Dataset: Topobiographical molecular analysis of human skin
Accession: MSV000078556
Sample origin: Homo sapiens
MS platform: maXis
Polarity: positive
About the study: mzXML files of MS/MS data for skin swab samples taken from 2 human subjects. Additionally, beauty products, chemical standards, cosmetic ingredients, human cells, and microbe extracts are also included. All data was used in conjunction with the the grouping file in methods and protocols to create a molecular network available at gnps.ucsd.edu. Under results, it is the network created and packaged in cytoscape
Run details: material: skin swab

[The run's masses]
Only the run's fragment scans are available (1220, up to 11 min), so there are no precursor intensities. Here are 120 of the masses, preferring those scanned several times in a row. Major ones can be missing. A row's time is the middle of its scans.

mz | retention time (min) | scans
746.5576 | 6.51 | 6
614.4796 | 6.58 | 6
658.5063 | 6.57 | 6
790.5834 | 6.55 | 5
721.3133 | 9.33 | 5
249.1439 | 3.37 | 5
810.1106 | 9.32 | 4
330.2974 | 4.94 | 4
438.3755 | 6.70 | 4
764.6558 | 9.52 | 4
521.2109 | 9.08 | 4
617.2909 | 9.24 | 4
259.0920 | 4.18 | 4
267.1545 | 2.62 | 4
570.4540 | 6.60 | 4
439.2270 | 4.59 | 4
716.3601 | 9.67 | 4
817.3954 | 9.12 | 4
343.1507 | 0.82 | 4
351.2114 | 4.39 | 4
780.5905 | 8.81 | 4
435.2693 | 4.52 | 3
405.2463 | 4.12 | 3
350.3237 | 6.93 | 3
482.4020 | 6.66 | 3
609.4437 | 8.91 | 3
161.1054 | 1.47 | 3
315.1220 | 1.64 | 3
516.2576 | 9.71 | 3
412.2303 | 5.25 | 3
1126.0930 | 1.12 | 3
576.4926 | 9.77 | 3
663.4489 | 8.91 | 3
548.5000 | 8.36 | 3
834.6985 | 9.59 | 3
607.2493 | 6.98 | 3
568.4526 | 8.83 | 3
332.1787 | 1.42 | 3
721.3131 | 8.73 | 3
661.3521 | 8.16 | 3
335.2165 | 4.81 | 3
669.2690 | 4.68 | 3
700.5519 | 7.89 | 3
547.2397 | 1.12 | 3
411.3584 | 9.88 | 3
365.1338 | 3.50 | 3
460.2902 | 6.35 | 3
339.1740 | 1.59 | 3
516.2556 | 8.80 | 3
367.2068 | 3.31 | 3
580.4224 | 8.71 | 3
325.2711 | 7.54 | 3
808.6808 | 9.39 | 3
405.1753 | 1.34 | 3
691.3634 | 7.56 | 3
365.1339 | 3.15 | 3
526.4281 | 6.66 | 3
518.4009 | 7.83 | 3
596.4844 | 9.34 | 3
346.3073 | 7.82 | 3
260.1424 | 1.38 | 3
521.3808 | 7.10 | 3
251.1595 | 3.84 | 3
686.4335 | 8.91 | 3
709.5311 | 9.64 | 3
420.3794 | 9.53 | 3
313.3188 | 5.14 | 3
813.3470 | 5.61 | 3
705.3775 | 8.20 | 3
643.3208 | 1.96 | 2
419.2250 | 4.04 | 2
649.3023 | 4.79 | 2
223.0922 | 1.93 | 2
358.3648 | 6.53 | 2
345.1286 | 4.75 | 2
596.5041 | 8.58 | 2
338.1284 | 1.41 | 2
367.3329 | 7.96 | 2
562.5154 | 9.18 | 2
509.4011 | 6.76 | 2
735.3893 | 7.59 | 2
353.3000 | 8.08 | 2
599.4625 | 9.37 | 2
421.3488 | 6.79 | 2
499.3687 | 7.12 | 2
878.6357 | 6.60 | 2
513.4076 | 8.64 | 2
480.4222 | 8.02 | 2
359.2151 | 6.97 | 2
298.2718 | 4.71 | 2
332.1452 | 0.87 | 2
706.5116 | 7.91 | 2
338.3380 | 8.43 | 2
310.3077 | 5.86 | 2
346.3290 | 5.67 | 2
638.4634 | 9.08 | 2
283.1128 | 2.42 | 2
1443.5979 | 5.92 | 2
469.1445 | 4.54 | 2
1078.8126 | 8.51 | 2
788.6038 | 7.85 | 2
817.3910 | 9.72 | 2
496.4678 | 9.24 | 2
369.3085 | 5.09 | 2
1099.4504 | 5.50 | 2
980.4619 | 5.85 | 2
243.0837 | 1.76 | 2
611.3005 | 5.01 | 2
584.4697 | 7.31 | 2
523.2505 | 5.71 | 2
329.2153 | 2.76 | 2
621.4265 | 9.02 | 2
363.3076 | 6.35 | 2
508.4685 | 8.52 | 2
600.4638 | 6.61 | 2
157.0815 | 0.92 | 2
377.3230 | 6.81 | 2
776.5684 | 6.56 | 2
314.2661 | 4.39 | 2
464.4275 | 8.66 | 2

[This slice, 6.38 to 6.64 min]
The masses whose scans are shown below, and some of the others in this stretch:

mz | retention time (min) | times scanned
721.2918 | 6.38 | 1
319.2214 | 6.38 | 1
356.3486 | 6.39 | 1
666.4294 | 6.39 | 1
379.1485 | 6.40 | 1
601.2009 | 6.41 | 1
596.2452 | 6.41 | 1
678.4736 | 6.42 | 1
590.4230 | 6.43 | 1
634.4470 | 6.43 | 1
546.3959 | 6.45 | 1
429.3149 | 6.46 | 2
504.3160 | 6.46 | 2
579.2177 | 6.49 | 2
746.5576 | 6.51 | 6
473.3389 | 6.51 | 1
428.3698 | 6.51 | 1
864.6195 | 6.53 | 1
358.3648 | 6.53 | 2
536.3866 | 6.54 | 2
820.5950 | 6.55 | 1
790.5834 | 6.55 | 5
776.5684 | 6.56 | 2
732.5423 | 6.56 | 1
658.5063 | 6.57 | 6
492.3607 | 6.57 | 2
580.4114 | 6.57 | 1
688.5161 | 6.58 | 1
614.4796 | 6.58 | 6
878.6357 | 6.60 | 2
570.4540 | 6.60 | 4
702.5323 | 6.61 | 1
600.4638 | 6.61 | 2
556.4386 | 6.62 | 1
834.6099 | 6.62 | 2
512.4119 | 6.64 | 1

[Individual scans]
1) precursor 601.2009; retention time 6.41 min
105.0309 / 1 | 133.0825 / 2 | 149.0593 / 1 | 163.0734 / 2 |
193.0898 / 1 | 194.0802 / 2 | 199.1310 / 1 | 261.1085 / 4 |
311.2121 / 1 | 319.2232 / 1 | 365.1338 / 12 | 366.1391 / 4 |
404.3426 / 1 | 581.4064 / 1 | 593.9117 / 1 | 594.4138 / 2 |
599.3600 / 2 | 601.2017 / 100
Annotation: Likely formula C32H34O10 ([M+Na]+, ion C32H34NaO10+). Another ion of the same compound would help confirm this.
Assigned peaks: 601.2017 = C32H34NaO10+ (precursor) | 149.0593 = C9H9O2+ | 105.0309 = C5H6NaO+

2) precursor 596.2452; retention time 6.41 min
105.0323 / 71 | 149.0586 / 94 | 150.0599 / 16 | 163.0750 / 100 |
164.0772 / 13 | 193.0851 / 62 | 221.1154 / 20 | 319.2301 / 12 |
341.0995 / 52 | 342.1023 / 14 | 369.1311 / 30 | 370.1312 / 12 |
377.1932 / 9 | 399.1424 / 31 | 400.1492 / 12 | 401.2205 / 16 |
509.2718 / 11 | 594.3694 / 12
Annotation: Appears at about the same time as scan 1, and together they fit one molecule, C32H34O10, as [M+Na]+ there and [M+NH4]+ here. That would make the ion C32H38NO10+.
Assigned peaks: 401.2205 = C31H29+ | 399.1424 = C22H23O7+ | 377.1932 = C21H29O6+ | 369.1311 = C21H21O6+ | 341.0995 = C19H17O6+ | 221.1154 = C13H17O3+ | 193.0851 = C11H13O3+ | 163.0750 = C10H11O2+ | 149.0586 = C9H9O2+ | 105.0323 = C7H5O+

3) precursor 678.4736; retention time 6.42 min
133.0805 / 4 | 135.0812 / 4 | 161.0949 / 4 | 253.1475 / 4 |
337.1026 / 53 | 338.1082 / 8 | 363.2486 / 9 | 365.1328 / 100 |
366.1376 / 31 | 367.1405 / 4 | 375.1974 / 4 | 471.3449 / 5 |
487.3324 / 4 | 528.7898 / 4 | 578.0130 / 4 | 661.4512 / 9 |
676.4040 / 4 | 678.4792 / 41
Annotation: Ion formula probably C35H68NO11+. This scan alone may not settle the call.

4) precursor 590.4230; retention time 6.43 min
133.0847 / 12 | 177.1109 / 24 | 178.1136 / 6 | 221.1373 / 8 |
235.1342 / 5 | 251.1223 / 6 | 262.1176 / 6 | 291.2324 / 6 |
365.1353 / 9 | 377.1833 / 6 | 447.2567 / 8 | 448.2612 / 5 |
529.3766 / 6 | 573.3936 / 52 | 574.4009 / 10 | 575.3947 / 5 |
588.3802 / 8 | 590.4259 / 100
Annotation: Likely formula C31H56O9 ([M+NH4]+, ion C31H60NO9+). This scan alone may not settle the call.
Structure candidates for C31H56O9 [M+NH4]+, most likely first: CCCCCCCCCc1ccc(OCCOCCOCCOCCOCCOCCOCCOCCO)cc1: 0.42 | CCCCCCC(C)(C)c1ccc(OCCOCCOCCOCCOCCOCCOCCOCCO)cc1: 0.03 | none of these: 0.55
Assigned peaks: 590.4259 = C31H60NO9+ (precursor) | 573.3936 = C31H57O9+ (loss of NH3) | 529.3766 = C29H53O8+ (loss of C2H7NO) | 447.2567 = C22H39O9+ | 291.2324 = C19H31O2+

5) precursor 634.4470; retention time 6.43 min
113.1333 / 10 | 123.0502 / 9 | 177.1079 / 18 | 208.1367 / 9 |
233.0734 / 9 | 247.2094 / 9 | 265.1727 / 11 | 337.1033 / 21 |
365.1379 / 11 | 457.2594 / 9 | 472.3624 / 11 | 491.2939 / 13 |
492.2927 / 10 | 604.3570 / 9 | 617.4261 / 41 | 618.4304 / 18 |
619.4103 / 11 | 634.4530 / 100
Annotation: Ion formula probably C33H64NO10+. This scan alone may not settle the call.

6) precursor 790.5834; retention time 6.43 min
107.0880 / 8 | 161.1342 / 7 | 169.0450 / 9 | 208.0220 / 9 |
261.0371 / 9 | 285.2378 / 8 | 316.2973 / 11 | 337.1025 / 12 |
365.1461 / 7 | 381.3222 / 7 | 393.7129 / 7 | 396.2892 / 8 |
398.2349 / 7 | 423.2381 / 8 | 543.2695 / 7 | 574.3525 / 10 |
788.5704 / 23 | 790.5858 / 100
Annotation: Ion formula probably C39H84NO14+. This scan alone may not settle the call.

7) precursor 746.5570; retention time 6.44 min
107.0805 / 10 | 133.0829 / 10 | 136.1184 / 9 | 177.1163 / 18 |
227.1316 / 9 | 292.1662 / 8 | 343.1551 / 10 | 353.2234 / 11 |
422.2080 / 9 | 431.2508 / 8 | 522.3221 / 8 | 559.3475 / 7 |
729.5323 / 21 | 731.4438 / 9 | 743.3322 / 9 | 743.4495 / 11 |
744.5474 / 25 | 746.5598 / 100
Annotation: Ion formula probably C37H80NO13+. This scan alone may not settle the call.

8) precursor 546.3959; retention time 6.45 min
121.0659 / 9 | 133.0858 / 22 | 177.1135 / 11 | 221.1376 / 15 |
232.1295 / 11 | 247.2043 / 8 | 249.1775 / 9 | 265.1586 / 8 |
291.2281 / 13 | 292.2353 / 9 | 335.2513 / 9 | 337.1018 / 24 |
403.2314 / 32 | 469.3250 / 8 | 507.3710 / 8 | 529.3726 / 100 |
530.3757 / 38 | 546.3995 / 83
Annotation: Likely formula C29H52O8 ([M+NH4]+, ion C29H56NO8+). This scan alone may not settle the call.
Structure candidates for C29H52O8 [M+NH4]+, most likely first: CCCCCCC(C)(C)c1ccc(OCCOCCOCCOCCOCCOCCOCCO)cc1: 0.06 | CCCCCCCCCc1ccc(OCCOCCOCCOCCOCCOCCOCCO)cc1: 0.04 | none of these: 0.90
Assigned peaks: 546.3995 = C29H56NO8+ (precursor) | 529.3726 = C29H53O8+ (loss of NH3) | 403.2314 = C20H35O8+ | 291.2281 = C19H31O2+ | 265.1586 = C19H21O+ | 247.2043 = C17H27O+ | 121.0659 = C8H9O+

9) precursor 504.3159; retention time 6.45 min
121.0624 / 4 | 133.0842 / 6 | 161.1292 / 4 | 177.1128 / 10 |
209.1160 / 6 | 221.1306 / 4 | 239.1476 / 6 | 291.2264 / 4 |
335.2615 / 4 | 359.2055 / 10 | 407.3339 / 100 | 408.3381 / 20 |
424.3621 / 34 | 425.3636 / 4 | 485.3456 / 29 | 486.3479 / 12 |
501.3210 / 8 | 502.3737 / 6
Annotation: Ion formula probably C22H50NO9S+. This scan alone may not settle the call.

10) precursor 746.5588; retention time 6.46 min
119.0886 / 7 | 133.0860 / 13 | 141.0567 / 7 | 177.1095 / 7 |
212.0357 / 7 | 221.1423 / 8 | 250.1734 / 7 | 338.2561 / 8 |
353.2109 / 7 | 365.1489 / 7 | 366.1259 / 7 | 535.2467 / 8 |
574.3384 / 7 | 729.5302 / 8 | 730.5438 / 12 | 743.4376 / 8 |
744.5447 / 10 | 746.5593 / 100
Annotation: Ion formula probably C37H80NO13+. This scan alone may not settle the call.

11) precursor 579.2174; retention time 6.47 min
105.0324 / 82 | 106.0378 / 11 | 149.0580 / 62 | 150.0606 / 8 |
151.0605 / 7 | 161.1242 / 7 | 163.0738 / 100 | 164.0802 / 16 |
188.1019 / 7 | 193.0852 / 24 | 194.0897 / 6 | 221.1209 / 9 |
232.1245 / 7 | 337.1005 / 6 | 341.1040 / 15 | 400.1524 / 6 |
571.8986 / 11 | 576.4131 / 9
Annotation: Comes out with scan 1, and the two masses fit one molecule, C32H34O10, as [M+Na]+ there and [M+H]+ here. The ion is then C32H35O10+.
Assigned peaks: 341.1040 = C19H17O6+ | 193.0852 = C11H13O3+ | 163.0738 = C10H11O2+ | 149.0580 = C9H9O2+ | 105.0324 = C7H5O+

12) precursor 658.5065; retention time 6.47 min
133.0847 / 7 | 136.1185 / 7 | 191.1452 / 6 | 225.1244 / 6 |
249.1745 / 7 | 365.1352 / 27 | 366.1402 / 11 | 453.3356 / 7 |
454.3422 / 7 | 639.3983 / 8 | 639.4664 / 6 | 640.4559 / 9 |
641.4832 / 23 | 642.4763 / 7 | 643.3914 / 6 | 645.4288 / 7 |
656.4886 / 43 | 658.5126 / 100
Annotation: The ion is C33H72NO11+. This scan alone may not settle the call.

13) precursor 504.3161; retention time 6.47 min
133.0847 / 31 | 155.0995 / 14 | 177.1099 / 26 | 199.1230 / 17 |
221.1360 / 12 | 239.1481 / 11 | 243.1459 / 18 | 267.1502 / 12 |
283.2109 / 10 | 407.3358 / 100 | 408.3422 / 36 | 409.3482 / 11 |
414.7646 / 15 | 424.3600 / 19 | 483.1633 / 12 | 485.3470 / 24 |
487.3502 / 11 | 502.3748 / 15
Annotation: Ion formula probably C22H50NO9S+. This scan alone may not settle the call.

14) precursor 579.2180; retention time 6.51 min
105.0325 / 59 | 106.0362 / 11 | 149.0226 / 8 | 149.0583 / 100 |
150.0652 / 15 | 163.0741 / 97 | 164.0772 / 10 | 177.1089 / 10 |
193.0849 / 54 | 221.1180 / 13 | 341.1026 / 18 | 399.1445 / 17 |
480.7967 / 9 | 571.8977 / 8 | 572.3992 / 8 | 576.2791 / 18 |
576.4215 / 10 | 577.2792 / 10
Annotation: Comes out with scan 1, and together they fit one molecule, C32H34O10, as [M+Na]+ there and [M+H]+ here. So this ion is probably C32H35O10+.
Assigned peaks: 399.1445 = C22H23O7+ | 341.1026 = C19H17O6+ | 221.1180 = C13H17O3+ | 193.0849 = C11H13O3+ | 163.0741 = C10H11O2+ | 149.0583 = C9H9O2+ | 149.0226 = C8H5O3+ | 105.0325 = C7H5O+

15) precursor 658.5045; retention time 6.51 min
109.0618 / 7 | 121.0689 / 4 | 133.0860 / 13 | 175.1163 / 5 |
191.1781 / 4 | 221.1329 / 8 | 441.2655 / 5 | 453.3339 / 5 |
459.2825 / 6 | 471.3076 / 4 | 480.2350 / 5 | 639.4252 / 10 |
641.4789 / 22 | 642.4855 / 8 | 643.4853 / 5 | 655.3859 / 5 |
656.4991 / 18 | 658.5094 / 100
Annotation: The ion is C33H72NO11+. This scan alone may not settle the call.

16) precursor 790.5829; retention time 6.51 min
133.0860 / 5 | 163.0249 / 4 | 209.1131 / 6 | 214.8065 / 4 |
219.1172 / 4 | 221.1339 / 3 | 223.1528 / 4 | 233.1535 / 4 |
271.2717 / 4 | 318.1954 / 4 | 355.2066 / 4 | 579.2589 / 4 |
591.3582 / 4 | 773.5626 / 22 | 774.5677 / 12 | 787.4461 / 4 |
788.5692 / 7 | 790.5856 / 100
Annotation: Ion formula probably C39H84NO14+. This scan alone may not settle the call.
Structure candidates for C39H80O14 [M+NH4]+, most likely first: CCCCCCCCCCCCCOCCOCCOCCOCCOCCOCCOCCOCCOCCOCCOCCOCCOCCO: 0.27 | CC(C)CCCCCCCCCCOCCOCCOCCOCCOCCOCCOCCOCCOCCOCCOCCOCCOCCO: 0.05 | none of these: 0.68
Assigned peaks: 790.5856 = C39H84NO14+ (precursor) | 773.5626 = C39H81O14+ (loss of NH3) | 591.3582 = C26H55O14+ | 233.1535 = C15H21O2+ | 223.1528 = C10H23O5+ | 221.1339 = C17H17+ | 219.1172 = C17H15+ | 133.0860 = C6H13O3+

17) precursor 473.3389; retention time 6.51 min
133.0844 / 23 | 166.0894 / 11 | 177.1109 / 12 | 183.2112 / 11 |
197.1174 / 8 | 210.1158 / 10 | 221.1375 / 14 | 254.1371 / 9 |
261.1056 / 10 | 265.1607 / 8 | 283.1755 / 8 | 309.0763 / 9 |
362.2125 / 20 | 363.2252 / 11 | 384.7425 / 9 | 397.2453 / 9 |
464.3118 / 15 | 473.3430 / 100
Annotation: Ion formula probably C24H50NaO7+. Another ion of the same compound would help confirm this.

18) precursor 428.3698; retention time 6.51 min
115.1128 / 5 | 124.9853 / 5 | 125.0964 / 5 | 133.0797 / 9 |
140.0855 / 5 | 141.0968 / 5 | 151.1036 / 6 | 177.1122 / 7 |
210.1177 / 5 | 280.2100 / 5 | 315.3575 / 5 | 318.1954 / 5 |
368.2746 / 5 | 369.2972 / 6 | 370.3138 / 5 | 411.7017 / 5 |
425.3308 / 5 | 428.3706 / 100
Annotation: Ion formula probably C25H50NO4+. This scan alone may not settle the call.

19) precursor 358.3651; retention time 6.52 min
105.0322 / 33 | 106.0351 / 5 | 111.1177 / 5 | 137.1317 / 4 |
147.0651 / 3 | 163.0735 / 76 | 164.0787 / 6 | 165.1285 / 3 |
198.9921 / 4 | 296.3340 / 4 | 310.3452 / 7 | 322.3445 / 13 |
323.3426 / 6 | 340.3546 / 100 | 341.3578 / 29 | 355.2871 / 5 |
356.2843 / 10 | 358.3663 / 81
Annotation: Likely formula C22H47NO2 ([M+H]+, ion C22H48NO2+).

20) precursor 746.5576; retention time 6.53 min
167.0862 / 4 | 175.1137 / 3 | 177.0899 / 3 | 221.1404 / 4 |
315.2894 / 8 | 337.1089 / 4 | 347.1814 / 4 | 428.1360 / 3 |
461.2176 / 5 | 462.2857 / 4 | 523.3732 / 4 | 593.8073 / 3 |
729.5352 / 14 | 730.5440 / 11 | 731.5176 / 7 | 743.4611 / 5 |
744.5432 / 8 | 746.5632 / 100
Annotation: Ion formula probably C37H80NO13+. This scan alone may not settle the call.

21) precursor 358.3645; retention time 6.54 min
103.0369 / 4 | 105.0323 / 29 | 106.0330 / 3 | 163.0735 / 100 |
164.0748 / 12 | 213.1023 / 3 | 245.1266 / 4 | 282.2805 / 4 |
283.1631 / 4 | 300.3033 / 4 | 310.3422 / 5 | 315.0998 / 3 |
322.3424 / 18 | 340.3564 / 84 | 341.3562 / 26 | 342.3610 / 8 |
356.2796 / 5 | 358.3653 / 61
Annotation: Likely formula C22H47NO2 ([M+H]+, ion C22H48NO2+).

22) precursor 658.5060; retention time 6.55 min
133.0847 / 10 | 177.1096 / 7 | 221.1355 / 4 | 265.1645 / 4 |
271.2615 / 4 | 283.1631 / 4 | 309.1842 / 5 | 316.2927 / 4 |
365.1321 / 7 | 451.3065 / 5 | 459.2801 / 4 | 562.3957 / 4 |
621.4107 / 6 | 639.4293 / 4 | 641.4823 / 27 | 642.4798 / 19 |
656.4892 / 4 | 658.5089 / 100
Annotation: The ion is C33H72NO11+. Likely class: Organooxygen compounds. This scan alone may not settle the call.
Assigned peaks: 658.5089 = C33H72NO11+ (precursor) | 642.4798 = C32H68NO11+ (loss of CH4) | 641.4823 = C33H69O11+ (loss of NH3) | 459.2801 = C20H43O11+ | 309.1842 = C21H25O2+ | 271.2615 = C17H35O2+ | 265.1645 = C12H25O6+ | 221.1355 = C10H21O5+ | 177.1096 = C8H17O4+ | 133.0847 = C6H13O3+

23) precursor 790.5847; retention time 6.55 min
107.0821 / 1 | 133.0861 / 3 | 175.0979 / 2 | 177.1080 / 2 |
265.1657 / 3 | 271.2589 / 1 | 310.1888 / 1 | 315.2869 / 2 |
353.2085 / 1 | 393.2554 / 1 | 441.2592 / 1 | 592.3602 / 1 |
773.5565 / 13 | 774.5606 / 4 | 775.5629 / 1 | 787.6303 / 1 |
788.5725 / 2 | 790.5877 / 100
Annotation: Ion formula probably C39H84NO14+. This scan alone may not settle the call.
Structure candidates for C39H80O14 [M+NH4]+, most likely first: CCCCCCCCCCCCCOCCOCCOCCOCCOCCOCCOCCOCCOCCOCCOCCOCCOCCO: 0.27 | CC(C)CCCCCCCCCCOCCOCCOCCOCCOCCOCCOCCOCCOCCOCCOCCOCCOCCO: 0.05 | none of these: 0.68
Assigned peaks: 790.5877 = C39H84NO14+ (precursor) | 773.5565 = C39H81O14+ (loss of NH3) | 393.2554 = C30H33+ | 353.2085 = C23H29O3+ | 315.2869 = C19H39O3+ | 271.2589 = C17H35O2+ | 133.0861 = C6H13O3+

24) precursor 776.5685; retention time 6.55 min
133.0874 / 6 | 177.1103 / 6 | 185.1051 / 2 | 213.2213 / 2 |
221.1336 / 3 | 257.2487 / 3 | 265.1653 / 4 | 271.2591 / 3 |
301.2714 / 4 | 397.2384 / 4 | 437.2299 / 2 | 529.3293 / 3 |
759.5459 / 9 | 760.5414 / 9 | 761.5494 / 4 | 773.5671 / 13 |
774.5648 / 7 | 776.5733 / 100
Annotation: Ion formula probably C38H82NO14+. Another ion of the same compound would help confirm this.
Assigned peaks: 776.5733 = C38H82NO14+ (precursor) | 760.5414 = C37H78NO14+ (loss of CH4) | 759.5459 = C38H79O14+ (loss of NH3) | 301.2714 = C18H37O3+ | 271.2591 = C17H35O2+ | 257.2487 = C16H33O2+ | 221.1336 = C17H17+ | 213.2213 = C14H29O+ | 177.1103 = C8H17O4+

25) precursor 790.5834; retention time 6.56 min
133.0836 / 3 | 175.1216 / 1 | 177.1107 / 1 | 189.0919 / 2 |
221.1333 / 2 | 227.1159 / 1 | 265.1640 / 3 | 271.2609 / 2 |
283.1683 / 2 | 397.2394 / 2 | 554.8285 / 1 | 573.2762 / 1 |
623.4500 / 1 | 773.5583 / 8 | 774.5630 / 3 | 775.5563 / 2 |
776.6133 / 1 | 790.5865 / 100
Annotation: Ion formula probably C39H84NO14+. This scan alone may not settle the call.
Structure candidates for C39H80O14 [M+NH4]+, most likely first: CCCCCCCCCCCCCOCCOCCOCCOCCOCCOCCOCCOCCOCCOCCOCCOCCOCCO: 0.27 | CC(C)CCCCCCCCCCOCCOCCOCCOCCOCCOCCOCCOCCOCCOCCOCCOCCOCCO: 0.05 | none of these: 0.68
Assigned peaks: 790.5865 = C39H84NO14+ (precursor) | 773.5583 = C39H81O14+ (loss of NH3) | 283.1683 = C19H23O2+ | 271.2609 = C17H35O2+ | 265.1640 = C12H25O6+ | 221.1333 = C17H17+ | 189.0919 = C12H13O2+ | 177.1107 = C8H17O4+ | 133.0836 = C6H13O3+

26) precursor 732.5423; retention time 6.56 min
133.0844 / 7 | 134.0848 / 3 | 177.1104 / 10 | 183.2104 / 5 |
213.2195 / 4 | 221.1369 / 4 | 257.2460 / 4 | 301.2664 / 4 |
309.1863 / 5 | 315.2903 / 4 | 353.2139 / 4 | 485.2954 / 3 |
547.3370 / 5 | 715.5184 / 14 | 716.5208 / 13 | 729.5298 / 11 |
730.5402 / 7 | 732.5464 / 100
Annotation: Ion formula probably C36H78NO13+.

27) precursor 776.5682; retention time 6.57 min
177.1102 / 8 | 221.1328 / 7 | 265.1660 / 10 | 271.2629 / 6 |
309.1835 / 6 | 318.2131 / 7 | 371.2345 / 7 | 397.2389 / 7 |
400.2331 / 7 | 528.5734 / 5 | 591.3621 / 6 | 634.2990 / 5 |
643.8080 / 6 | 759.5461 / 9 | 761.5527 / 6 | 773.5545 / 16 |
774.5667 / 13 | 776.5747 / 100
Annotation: Ion formula probably C38H82NO14+. Another ion of the same compound would help confirm this.

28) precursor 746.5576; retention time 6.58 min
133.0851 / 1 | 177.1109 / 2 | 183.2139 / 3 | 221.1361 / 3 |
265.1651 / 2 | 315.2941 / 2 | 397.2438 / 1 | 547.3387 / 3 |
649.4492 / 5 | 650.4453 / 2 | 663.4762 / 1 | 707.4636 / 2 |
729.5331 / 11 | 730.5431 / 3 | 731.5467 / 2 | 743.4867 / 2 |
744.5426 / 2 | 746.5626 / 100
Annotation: The ion is C37H80NO13+. This scan alone may not settle the call.

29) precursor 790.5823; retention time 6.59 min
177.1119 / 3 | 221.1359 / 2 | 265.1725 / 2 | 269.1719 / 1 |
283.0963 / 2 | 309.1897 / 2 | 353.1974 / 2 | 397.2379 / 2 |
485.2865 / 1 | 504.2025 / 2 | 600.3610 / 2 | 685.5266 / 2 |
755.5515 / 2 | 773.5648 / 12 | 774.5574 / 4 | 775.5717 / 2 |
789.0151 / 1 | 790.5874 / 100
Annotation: Ion formula probably C39H84NO14+. This scan alone may not settle the call.
Assigned peaks: 790.5874 = C39H84NO14+ (precursor) | 774.5574 = C38H80NO14+ (loss of CH4) | 773.5648 = C39H81O14+ (loss of NH3) | 755.5515 = C39H79O13+ (loss of H2O + NH3) | 309.1897 = C14H29O7+ | 283.0963 = C17H15O4+ | 269.1719 = C15H25O4+ | 221.1359 = C10H21O5+ | 177.1119 = C8H17O4+

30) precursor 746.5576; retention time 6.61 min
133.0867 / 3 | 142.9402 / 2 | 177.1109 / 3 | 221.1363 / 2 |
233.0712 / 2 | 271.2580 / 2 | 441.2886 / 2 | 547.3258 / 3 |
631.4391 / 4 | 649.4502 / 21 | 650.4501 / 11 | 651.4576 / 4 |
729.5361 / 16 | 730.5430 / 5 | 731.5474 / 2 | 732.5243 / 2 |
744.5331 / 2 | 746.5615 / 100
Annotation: Ion formula probably C37H80NO13+. This scan alone may not settle the call.

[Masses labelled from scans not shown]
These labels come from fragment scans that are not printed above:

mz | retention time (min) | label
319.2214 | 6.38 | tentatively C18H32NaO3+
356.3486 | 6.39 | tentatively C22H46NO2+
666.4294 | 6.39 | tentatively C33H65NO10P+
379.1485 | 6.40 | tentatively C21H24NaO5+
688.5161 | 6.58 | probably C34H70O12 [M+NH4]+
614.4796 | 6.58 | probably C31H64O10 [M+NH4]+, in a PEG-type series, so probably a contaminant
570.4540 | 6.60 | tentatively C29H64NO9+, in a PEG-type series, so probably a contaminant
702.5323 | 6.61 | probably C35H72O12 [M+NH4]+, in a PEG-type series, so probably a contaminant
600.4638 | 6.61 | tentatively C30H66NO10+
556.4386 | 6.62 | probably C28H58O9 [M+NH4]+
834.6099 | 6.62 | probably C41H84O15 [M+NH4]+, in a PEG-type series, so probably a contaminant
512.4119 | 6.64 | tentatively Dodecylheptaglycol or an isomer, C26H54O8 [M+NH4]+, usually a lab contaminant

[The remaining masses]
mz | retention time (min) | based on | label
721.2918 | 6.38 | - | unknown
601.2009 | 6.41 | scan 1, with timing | probably [M+Na]+ of the molecule that gives 579.2177 (C32H34O10)
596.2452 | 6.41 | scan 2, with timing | probably [M+NH4]+ of the molecule that gives 579.2177 (C32H34O10)
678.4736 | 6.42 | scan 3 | tentatively C35H68NO11+
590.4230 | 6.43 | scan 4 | probably C31H56O9 [M+NH4]+
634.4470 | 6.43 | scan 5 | tentatively C33H64NO10+
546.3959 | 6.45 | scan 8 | probably C29H52O8 [M+NH4]+
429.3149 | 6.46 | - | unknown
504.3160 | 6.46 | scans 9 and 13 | tentatively C22H50NO9S+
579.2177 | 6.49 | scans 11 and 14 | probably C32H34O10 [M+H]+
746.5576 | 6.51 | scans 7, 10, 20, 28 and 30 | tentatively C37H80NO13+, in a PEG-type series, so probably a contaminant
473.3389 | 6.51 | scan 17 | tentatively C24H50NaO7+
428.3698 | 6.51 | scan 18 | tentatively C25H50NO4+
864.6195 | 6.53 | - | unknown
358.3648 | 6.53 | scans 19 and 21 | probably C22H47NO2 [M+H]+
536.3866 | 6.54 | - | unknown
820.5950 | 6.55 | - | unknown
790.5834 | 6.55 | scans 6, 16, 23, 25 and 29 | tentatively C39H84NO14+, in a PEG-type series, so probably a contaminant
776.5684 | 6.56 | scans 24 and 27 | tentatively C38H82NO14+
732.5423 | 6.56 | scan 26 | tentatively C36H78NO13+
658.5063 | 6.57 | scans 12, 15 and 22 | probably C33H72NO11+, in a PEG-type series, so probably a contaminant
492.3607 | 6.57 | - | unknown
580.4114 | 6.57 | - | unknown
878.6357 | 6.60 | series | likely an ethoxylated polymer, in a series 44.026 Da apart in neutral mass

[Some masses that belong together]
- At 6.49 min, 3 masses probably come from one molecule, C32H34O10: 579.2177 [M+H]+, 601.2009 [M+Na]+ and 596.2452 [M+NH4]+.